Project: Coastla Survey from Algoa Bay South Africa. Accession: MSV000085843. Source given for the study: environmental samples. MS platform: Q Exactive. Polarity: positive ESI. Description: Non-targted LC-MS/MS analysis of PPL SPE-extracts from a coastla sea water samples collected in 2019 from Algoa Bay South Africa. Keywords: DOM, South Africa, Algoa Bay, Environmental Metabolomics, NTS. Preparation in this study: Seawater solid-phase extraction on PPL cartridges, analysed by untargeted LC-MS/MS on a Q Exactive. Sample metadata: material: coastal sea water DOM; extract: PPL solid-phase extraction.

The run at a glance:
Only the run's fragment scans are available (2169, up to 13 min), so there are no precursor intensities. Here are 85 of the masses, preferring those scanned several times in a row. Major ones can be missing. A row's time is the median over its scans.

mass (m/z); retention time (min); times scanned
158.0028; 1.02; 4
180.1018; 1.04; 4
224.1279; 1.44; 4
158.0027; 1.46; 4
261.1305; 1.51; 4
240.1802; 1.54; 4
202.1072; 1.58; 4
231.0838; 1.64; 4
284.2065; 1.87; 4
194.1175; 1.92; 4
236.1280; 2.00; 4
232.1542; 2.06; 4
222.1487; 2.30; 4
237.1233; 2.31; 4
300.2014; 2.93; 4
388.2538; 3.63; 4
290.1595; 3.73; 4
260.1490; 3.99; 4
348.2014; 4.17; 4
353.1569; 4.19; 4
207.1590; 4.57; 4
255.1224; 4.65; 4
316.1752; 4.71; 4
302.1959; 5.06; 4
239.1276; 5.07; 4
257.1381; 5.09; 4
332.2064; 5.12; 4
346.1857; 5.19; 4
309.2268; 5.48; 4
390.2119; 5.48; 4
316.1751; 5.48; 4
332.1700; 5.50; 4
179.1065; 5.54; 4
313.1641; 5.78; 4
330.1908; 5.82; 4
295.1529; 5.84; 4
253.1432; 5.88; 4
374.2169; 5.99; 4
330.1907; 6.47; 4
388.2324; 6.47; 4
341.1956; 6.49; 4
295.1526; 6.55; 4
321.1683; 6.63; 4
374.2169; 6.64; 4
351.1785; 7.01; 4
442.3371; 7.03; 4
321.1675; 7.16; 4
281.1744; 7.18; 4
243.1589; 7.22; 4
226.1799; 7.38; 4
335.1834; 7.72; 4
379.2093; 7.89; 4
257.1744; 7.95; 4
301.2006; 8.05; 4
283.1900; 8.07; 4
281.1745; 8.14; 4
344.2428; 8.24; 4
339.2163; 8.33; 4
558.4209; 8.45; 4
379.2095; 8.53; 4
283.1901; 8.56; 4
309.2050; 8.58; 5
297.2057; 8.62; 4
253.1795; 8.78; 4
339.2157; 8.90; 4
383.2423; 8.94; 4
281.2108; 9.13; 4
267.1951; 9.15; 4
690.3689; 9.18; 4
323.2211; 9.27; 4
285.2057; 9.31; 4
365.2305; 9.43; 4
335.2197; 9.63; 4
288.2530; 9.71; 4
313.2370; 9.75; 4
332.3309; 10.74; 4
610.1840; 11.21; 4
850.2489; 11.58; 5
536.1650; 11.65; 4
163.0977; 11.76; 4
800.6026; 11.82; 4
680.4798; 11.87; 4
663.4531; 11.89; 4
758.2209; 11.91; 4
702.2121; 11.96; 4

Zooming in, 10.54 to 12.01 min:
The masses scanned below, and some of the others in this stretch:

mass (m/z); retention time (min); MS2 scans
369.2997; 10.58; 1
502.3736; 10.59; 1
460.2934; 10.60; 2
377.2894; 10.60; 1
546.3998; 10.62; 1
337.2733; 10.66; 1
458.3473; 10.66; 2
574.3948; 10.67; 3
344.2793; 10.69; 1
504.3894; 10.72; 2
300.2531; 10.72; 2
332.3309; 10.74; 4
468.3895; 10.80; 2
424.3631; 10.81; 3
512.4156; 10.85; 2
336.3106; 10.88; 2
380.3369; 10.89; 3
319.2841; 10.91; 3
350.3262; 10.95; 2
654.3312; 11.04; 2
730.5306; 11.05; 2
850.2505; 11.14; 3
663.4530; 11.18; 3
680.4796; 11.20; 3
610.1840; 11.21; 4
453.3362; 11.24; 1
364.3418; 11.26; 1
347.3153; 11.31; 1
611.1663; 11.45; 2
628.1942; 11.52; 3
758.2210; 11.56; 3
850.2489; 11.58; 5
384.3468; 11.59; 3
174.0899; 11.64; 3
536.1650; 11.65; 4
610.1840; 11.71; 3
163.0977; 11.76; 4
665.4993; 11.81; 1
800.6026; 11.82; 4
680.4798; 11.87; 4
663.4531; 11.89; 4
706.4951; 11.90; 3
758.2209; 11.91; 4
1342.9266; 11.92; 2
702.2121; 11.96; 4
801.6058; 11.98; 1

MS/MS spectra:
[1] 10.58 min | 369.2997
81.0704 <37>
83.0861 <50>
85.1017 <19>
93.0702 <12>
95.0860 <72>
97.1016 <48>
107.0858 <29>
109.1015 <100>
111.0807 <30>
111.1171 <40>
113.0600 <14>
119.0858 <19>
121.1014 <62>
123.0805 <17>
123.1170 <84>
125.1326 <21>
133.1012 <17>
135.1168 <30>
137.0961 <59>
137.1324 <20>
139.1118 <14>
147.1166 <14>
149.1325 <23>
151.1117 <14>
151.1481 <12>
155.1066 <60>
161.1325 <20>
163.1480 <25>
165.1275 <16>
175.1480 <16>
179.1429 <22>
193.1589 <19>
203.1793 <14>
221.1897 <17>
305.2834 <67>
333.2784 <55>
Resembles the [M+H]+ spectrum of FA 18:2 (m/z 281.2475); the precursor differs by +C4H8O2. Ion C22H41O4+, neutral C22H40O4. Treat the relationship as a lead only.
Assigned peaks: 81.0704 C6H9+ | 83.0861 C6H11+ | 85.1017 C6H13+ | 93.0702 C7H9+ | 95.0860 C7H11+ | 97.1016 C7H13+ | 107.0858 C8H11+ | 109.1015 C8H13+ | 111.0807 C7H11O+ | 111.1171 C8H15+ | 119.0858 C9H11+ | 123.1170 C9H15+ | 125.1326 C9H17+ | 133.1012 C10H13+ | 135.1168 C10H15+ | 137.1324 C10H17+ | 139.1118 C9H15O+ | 147.1166 C11H15+ | 149.1325 C11H17+ | 151.1117 C10H15O+ | 151.1481 C11H19+ | 155.1066 C9H15O2+ | 161.1325 C12H17+ | 163.1480 C12H19+ | 165.1275 C11H17O+ | 175.1480 C13H19+ | 179.1429 C12H19O+ | 193.1589 C13H21O+ | 333.2784 C22H37O2+

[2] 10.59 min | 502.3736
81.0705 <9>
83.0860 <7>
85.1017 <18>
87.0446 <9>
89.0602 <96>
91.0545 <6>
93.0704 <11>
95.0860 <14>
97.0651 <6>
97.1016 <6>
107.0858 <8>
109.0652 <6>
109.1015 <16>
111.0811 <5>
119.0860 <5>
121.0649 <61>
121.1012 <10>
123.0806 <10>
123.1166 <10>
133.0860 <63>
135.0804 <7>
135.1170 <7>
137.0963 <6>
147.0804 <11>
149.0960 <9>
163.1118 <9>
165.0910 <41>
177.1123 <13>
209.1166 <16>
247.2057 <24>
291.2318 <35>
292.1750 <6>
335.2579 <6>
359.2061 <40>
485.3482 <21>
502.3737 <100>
Composition C27H52NO7+; not identified further. Class: Benzene and substituted derivatives.
Assigned peaks: 81.0705 C6H9+ | 83.0860 C6H11+ | 85.1017 C6H13+ | 87.0446 C4H7O2+ | 91.0545 C7H7+ | 93.0704 C7H9+ | 95.0860 C7H11+ | 97.0651 C6H9O+ | 97.1016 C7H13+ | 107.0858 C8H11+ | 109.0652 C7H9O+ | 109.1015 C8H13+ | 111.0811 C7H11O+ | 119.0860 C9H11+ | 121.0649 C8H9O+ | 123.1166 C9H15+ | 135.0804 C9H11O+ | 135.1170 C10H15+ | 147.0804 C10H11O+ | 149.0960 C10H13O+ | 163.1118 C11H15O+ | 165.0910 C10H13O2+ | 247.2057 C17H27O+ | 292.1750 C13H26NO6+ | 359.2061 C18H31O7+ | 485.3482 C27H49O7+ | 502.3737 C27H52NO7+ precursor

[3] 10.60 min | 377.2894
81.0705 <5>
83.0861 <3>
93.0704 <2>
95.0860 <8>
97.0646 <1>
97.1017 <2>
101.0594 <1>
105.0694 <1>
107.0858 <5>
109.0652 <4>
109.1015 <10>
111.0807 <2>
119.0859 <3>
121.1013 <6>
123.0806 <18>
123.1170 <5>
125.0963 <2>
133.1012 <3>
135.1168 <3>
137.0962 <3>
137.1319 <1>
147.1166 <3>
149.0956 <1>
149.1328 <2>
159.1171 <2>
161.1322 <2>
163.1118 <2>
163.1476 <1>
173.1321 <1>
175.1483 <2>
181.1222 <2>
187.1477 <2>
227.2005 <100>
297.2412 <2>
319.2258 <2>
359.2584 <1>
[M+H]+ of C20H40O6; a weak lead is 2-[2-[2-(2-hydroxyethoxy)ethoxy]ethoxy]ethyl dodecanoate, CCCCCCCCCCCC(=O)OCCOCCOCCOCCO or something close to it. Class: Fatty Acyls.
Assigned peaks: 81.0705 C6H9+ | 95.0860 C7H11+ | 107.0858 C8H11+ | 109.1015 C8H13+ | 123.1170 C9H15+ | 227.2005 C14H27O2+

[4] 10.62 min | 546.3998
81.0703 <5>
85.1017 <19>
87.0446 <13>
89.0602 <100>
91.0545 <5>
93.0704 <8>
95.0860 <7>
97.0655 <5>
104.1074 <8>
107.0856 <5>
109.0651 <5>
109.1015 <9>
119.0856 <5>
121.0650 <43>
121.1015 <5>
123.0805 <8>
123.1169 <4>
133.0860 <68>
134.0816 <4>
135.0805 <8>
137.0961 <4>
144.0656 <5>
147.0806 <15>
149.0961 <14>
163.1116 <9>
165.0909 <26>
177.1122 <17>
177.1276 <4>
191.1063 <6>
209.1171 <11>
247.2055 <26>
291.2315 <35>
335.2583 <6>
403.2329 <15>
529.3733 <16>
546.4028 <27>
Composition C29H56NO8+; not identified further. Class: Benzene and substituted derivatives.
Assigned peaks: 81.0703 C6H9+ | 85.1017 C6H13+ | 87.0446 C4H7O2+ | 91.0545 C7H7+ | 93.0704 C7H9+ | 95.0860 C7H11+ | 97.0655 C6H9O+ | 107.0856 C8H11+ | 109.0651 C7H9O+ | 109.1015 C8H13+ | 119.0856 C9H11+ | 121.0650 C8H9O+ | 123.1169 C9H15+ | 135.0805 C9H11O+ | 147.0806 C10H11O+ | 149.0961 C10H13O+ | 163.1116 C11H15O+ | 165.0909 C10H13O2+ | 191.1063 C12H15O2+ | 209.1171 C12H17O3+ | 247.2055 C17H27O+ | 291.2315 C19H31O2+ | 403.2329 C20H35O8+ | 529.3733 C29H53O8+ | 546.4028 C29H56NO8+ precursor

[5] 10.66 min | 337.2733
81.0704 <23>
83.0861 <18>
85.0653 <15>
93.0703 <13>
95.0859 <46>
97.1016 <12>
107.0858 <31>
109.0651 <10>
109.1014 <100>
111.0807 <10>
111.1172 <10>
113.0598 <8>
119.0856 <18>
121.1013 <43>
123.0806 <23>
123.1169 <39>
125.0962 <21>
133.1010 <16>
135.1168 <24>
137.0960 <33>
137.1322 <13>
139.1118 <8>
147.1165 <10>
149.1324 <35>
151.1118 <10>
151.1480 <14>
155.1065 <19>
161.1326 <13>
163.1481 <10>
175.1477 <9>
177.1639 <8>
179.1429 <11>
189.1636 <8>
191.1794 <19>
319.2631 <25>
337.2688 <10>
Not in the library, but it fragments like FA 20:2 offset by +27.9949 = +CO. That gives C21H36O3 ([M+H]+). The scaffold is a hypothesis.
Assigned peaks: 81.0704 C6H9+ | 83.0861 C6H11+ | 85.0653 C5H9O+ | 93.0703 C7H9+ | 95.0859 C7H11+ | 97.1016 C7H13+ | 107.0858 C8H11+ | 109.0651 C7H9O+ | 109.1014 C8H13+ | 111.0807 C7H11O+ | 111.1172 C8H15+ | 113.0598 C6H9O2+ | 119.0856 C9H11+ | 123.1169 C9H15+ | 125.0962 C8H13O+ | 133.1010 C10H13+ | 135.1168 C10H15+ | 137.1322 C10H17+ | 139.1118 C9H15O+ | 147.1165 C11H15+ | 149.1324 C11H17+ | 151.1118 C10H15O+ | 151.1480 C11H19+ | 161.1326 C12H17+ | 163.1481 C12H19+ | 175.1477 C13H19+ | 177.1639 C13H21+ | 179.1429 C12H19O+ | 189.1636 C14H21+ | 191.1794 C14H23+ | 319.2631 C21H35O2+

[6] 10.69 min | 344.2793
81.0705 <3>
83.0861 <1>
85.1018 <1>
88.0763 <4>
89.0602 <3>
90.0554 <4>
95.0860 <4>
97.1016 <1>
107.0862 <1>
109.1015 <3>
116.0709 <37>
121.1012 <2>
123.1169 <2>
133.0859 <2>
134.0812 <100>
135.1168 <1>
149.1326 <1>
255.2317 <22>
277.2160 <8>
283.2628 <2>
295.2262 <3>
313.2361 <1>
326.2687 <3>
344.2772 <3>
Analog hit: Thr-C14:0 | CCCCCCCCCCCCCC(=O)NC(C(=O)O)C(C)O | [M+H]+ | delta +14.0157 | +CH2. Likely C19H37NO4, observed as [M+H]+. The formula is firmer than the structure.
Assigned peaks: 81.0705 C6H9+ | 83.0861 C6H11+ | 85.1018 C6H13+ | 88.0763 C4H10NO+ | 95.0860 C7H11+ | 97.1016 C7H13+ | 109.1015 C8H13+ | 116.0709 C5H10NO2+ | 123.1169 C9H15+ | 134.0812 C5H12NO3+ | 326.2687 C19H36NO3+ | 344.2772 C19H38NO4+ precursor

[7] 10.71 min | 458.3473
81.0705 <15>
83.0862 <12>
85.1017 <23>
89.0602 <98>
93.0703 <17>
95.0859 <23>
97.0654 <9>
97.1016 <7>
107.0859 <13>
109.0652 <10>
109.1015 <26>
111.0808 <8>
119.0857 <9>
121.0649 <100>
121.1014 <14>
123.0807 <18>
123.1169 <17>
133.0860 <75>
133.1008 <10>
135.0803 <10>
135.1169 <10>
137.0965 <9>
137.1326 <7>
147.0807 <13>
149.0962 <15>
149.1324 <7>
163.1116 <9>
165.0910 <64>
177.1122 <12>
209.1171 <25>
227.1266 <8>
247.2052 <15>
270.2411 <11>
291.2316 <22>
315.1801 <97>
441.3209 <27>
Composition C25H48NO6+; not identified further. Class: Benzene and substituted derivatives.
Assigned peaks: 81.0705 C6H9+ | 83.0862 C6H11+ | 85.1017 C6H13+ | 93.0703 C7H9+ | 95.0859 C7H11+ | 97.0654 C6H9O+ | 97.1016 C7H13+ | 107.0859 C8H11+ | 109.0652 C7H9O+ | 109.1015 C8H13+ | 111.0808 C7H11O+ | 119.0857 C9H11+ | 121.0649 C8H9O+ | 123.1169 C9H15+ | 133.1008 C10H13+ | 135.0803 C9H11O+ | 135.1169 C10H15+ | 137.1326 C10H17+ | 147.0807 C10H11O+ | 149.0962 C10H13O+ | 149.1324 C11H17+ | 163.1116 C11H15O+ | 165.0910 C10H13O2+ | 209.1171 C12H17O3+ | 247.2052 C17H27O+ | 315.1801 C16H27O6+ | 441.3209 C25H45O6+

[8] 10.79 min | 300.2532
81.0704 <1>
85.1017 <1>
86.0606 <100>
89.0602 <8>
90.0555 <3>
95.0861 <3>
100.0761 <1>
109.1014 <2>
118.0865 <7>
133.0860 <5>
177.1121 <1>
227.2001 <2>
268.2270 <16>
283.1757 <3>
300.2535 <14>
Ion C17H34NO3+, likely [M+H]+ of C17H33NO3; structure open.
Assigned peaks: 86.0606 C4H8NO+ | 118.0865 C5H12NO2+ | 268.2270 C16H30NO2+ | 300.2535 C17H34NO3+ precursor

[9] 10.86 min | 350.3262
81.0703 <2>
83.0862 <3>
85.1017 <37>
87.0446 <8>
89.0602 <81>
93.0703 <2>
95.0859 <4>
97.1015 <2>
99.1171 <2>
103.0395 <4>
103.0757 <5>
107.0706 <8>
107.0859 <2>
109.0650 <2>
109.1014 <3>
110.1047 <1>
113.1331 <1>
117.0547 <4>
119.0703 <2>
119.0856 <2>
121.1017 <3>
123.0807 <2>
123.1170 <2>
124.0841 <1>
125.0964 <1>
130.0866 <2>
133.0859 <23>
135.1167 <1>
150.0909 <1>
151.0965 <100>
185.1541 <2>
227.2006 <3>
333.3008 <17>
Ion C19H44NO4+, likely [M+NH4]+ of C19H40O4; structure open.
Ranked candidates for C19H40O4 [M+NH4]+: 2-[2-(2-tridecoxyethoxy)ethoxy]ethanol, CCCCCCCCCCCCCOCCOCCOCCO 0.48 | not listed 0.52
Assigned peaks: 85.1017 C6H13+ | 87.0446 C4H7O2+ | 95.0859 C7H11+ | 103.0395 C4H7O3+ | 103.0757 C5H11O2+ | 107.0706 C4H11O3+ | 117.0547 C5H9O3+ | 151.0965 C6H15O4+ | 333.3008 C19H41O4+

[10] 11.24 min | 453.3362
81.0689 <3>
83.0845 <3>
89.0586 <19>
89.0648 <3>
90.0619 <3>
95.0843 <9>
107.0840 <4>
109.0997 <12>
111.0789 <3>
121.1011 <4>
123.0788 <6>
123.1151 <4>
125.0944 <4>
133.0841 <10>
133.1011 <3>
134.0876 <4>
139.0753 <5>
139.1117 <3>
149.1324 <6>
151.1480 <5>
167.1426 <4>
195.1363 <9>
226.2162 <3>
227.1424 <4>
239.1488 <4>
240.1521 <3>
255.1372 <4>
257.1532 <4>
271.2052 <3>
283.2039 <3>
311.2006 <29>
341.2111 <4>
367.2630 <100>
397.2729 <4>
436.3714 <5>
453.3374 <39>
Composition C30H45O3+; not identified further.
Assigned peaks: 139.0753 C8H11O2+ | 149.1324 C11H17+ | 151.1480 C11H19+ | 257.1532 C17H21O2+ | 311.2006 C21H27O2+ | 367.2630 C25H35O2+ | 453.3374 C30H45O3+ precursor

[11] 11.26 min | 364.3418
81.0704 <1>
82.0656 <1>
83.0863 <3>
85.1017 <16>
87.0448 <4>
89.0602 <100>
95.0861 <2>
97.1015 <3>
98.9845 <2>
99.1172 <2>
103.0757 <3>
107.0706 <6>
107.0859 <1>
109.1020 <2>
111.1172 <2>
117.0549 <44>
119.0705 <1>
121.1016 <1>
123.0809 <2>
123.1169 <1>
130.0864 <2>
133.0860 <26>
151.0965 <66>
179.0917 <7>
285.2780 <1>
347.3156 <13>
[M+NH4]+ of C20H42O4; a weak lead is 2-[2-(2-tetradecoxyethoxy)ethoxy]ethanol, CCCCCCCCCCCCCCOCCOCCOCCO or something close to it. Class: Organooxygen compounds.
Assigned peaks: 85.1017 C6H13+ | 107.0706 C4H11O3+ | 117.0549 C5H9O3+ | 151.0965 C6H15O4+ | 347.3156 C20H43O4+

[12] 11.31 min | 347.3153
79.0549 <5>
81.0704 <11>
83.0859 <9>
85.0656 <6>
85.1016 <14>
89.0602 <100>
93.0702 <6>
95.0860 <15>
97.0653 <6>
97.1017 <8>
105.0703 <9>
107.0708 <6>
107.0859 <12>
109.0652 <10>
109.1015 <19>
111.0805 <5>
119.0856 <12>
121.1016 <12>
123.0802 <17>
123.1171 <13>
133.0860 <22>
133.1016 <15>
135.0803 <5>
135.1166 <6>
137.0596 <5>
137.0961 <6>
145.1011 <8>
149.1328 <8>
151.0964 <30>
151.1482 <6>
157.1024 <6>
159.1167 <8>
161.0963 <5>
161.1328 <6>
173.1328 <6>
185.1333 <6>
Comes out with scan 11, and the two masses fit one molecule, C20H42O4, as [M+NH4]+ there and [M+H]+ here. That would make the ion C20H43O4+.
Assigned peaks: 79.0549 C6H7+ | 81.0704 C6H9+ | 83.0859 C6H11+ | 85.0656 C5H9O+ | 85.1016 C6H13+ | 93.0702 C7H9+ | 95.0860 C7H11+ | 97.0653 C6H9O+ | 97.1017 C7H13+ | 105.0703 C8H9+ | 107.0708 C4H11O3+ | 107.0859 C8H11+ | 109.0652 C7H9O+ | 109.1015 C8H13+ | 111.0805 C7H11O+ | 119.0856 C9H11+ | 123.1171 C9H15+ | 133.1016 C10H13+ | 135.1166 C10H15+ | 149.1328 C11H17+ | 151.0964 C6H15O4+ | 151.1482 C11H19+ | 161.1328 C12H17+

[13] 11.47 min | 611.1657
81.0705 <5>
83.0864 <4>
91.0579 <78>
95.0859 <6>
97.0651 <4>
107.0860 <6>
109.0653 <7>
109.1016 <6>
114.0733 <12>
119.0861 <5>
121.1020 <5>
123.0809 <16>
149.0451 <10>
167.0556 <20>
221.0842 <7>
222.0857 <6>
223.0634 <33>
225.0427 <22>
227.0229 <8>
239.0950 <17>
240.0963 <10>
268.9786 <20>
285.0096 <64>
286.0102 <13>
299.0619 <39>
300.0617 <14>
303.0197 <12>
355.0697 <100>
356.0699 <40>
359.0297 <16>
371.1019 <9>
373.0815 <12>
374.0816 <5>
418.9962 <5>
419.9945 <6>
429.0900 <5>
Reads as siloxane background ion.

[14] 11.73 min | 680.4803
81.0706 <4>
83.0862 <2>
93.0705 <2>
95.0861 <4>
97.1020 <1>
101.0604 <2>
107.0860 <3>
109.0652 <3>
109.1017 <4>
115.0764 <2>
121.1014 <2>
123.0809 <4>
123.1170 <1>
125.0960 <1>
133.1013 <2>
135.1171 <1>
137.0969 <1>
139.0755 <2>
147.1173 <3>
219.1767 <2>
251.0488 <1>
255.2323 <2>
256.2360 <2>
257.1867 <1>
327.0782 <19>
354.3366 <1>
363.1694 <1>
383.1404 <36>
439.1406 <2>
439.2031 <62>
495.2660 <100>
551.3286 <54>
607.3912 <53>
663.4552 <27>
[M+NH4]+ of C42H63O4P: Tris(2,4-di-tert-butylphenyl)phosphate, CC(C)(C)c1ccc(OP(=O)(Oc2ccc(C(C)(C)C)cc2C(C)(C)C)Oc2ccc(C(C)(C)C)cc2C(C)(C)C)c(C(C)(C)C)c1, or an isomer much like it. Class: Organic phosphoric acids and derivatives.
Ranked candidates for C42H63O4P [M+NH4]+: Tris(2,4-di-tert-butylphenyl)phosphate, CC(C)(C)c1ccc(OP(=O)(Oc2ccc(C(C)(C)C)cc2C(C)(C)C)Oc2ccc(C(C)(C)C)cc2C(C)(C)C)c(C(C)(C)C)c1 0.47 | not listed 0.53
Assigned peaks: 327.0782 C18H16O4P+ | 383.1404 C22H24O4P+ | 439.2031 C26H32O4P+ | 495.2660 C30H40O4P+ | 551.3286 C34H48O4P+ | 607.3912 C38H56O4P+ | 663.4552 C42H64O4P+

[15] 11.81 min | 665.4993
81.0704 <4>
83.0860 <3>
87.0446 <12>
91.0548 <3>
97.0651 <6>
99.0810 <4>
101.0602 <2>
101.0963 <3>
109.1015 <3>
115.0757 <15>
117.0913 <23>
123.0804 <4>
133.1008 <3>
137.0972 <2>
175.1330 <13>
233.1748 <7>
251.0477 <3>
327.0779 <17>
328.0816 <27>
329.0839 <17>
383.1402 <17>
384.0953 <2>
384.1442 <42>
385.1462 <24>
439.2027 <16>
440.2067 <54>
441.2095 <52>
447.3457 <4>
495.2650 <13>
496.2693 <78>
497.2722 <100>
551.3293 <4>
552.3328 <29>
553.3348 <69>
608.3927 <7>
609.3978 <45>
Fragments with one fitting formula: 117.0913 C6H13O2+, 115.0757 C6H11O2+, 97.0651 C6H9O+, 87.0446 C4H7O2+.

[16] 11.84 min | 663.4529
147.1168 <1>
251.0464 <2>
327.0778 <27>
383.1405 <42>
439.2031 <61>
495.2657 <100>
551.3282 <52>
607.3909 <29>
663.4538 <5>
Comes out with scan 14, and the two masses fit one molecule, C42H63O4P, as [M+NH4]+ there and [M+H]+ here. C42H63O4P, seen as [M+H]+. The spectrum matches Tris(2,4-di-tert-butylphenyl)phosphate, CC(C)(C)c1ccc(OP(=O)(Oc2ccc(C(C)(C)C)cc2C(C)(C)C)Oc2ccc(C(C)(C)C)cc2C(C)(C)C)c(C(C)(C)C)c1 (MSI level 2). Class: Organic acids and derivatives / Organic phosphoric acids and derivatives.
Assigned peaks: 383.1405 C22H24O4P+ | 439.2031 C26H32O4P+ | 495.2657 C30H40O4P+ | 551.3282 C34H48O4P+ | 607.3909 C38H56O4P+ | 663.4538 C42H64O4P+ precursor

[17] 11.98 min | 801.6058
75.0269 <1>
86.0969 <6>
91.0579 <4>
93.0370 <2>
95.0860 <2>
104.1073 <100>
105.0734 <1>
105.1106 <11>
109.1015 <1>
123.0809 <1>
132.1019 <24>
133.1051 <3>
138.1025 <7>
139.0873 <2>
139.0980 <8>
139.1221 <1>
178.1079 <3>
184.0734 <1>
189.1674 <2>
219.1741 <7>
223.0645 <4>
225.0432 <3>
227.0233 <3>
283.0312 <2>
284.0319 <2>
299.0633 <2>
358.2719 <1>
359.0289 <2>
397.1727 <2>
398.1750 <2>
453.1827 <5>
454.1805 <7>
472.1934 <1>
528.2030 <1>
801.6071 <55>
Ion formula probably C48H82NO8+.

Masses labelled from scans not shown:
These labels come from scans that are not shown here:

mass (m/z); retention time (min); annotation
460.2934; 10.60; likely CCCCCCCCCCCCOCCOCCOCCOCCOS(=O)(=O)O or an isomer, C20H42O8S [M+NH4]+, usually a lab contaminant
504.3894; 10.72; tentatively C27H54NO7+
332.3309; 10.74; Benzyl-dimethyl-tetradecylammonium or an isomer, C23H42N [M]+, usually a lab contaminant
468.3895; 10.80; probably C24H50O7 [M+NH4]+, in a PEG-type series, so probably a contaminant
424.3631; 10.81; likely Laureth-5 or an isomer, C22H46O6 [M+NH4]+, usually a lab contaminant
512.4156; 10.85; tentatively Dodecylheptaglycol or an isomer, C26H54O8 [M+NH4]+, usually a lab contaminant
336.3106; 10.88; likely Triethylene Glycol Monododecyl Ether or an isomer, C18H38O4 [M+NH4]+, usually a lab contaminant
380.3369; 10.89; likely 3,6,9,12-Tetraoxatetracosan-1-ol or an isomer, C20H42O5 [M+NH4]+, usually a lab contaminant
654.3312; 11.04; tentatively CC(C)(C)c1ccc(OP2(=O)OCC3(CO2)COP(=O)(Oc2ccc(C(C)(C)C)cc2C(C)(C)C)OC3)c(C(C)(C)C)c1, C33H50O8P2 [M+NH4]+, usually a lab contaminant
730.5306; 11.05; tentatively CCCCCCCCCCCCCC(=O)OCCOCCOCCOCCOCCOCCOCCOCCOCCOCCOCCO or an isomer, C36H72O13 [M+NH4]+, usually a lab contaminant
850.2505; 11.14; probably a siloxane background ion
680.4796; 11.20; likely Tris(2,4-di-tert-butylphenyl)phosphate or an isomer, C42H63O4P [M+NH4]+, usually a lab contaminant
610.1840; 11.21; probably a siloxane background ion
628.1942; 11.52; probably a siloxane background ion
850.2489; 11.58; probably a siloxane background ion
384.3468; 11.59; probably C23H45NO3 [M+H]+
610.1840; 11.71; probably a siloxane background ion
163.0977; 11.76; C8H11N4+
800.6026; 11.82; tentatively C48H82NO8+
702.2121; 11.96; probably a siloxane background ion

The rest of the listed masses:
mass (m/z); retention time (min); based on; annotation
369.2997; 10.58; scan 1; probably C22H40O4 [M+H]+
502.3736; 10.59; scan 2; C27H52NO7+, in a PEG-type series, so probably a contaminant
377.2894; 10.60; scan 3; tentatively 2-[2-[2-(2-hydroxyethoxy)ethoxy]ethoxy]ethyl dodecanoate or an isomer, C20H40O6 [M+H]+, usually a lab contaminant
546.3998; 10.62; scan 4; C29H56NO8+, in a PEG-type series, so probably a contaminant
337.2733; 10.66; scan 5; probably C21H36O3 [M+H]+
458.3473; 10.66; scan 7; C25H48NO6+, in a PEG-type series, so probably a contaminant
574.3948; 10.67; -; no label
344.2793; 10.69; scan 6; probably C19H37NO4 [M+H]+
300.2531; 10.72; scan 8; probably C17H33NO3 [M+H]+
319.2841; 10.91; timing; probably [M+H]+ of the molecule that gives 336.3106 (likely Triethylene Glycol Monododecyl Ether or an isomer), usually a lab contaminant
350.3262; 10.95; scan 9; probably C19H40O4 [M+NH4]+
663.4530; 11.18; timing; probably [M+H]+ of the molecule that gives 680.4796 (likely Tris(2,4-di-tert-butylphenyl)phosphate or an isomer), usually a lab contaminant
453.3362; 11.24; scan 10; C30H45O3+
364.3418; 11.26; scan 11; tentatively 2-[2-(2-tetradecoxyethoxy)ethoxy]ethanol or an isomer, C20H42O4 [M+NH4]+, usually a lab contaminant
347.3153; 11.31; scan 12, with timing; probably [M+H]+ of the molecule that gives 364.3418 (tentatively 2-[2-(2-tetradecoxyethoxy)ethoxy]ethanol or an isomer), usually a lab contaminant
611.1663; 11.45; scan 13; probably a siloxane background ion
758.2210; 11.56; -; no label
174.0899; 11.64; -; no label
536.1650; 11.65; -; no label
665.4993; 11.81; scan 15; no label
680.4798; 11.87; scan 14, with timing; probably [M+NH4]+ of the molecule that gives 663.4531 (putatively Tris(2,4-di-tert-butylphenyl)phosphate), usually a lab contaminant
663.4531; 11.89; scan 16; putatively Tris(2,4-di-tert-butylphenyl)phosphate, C42H63O4P [M+H]+, usually a lab contaminant
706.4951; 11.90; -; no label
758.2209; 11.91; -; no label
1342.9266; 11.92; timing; probably [2M+NH4]+ of the molecule that gives 663.4531 (putatively Tris(2,4-di-tert-butylphenyl)phosphate), usually a lab contaminant
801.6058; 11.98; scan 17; perhaps an isotope peak of C48H82NO8+

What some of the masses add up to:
- At 10.88 min, 2 masses probably come from one molecule, likely Triethylene Glycol Monododecyl Ether or an isomer (C18H38O4), usually a lab contaminant: 336.3106 [M+NH4]+ and 319.2841 [M+H]+.
- At 11.20 min, 2 masses probably come from one molecule, likely Tris(2,4-di-tert-butylphenyl)phosphate or an isomer (C42H63O4P), usually a lab contaminant: 680.4796 [M+NH4]+ and 663.4530 [M+H]+.
- At 11.26 min, 2 masses probably come from one molecule, tentatively 2-[2-(2-tetradecoxyethoxy)ethoxy]ethanol or an isomer (C20H42O4), usually a lab contaminant: 364.3418 [M+NH4]+ and 347.3153 [M+H]+.
- At 11.89 min, 3 masses probably come from one molecule, putatively Tris(2,4-di-tert-butylphenyl)phosphate (C42H63O4P), usually a lab contaminant: 663.4531 [M+H]+, 680.4798 [M+NH4]+ and 1342.9266 [2M+NH4]+.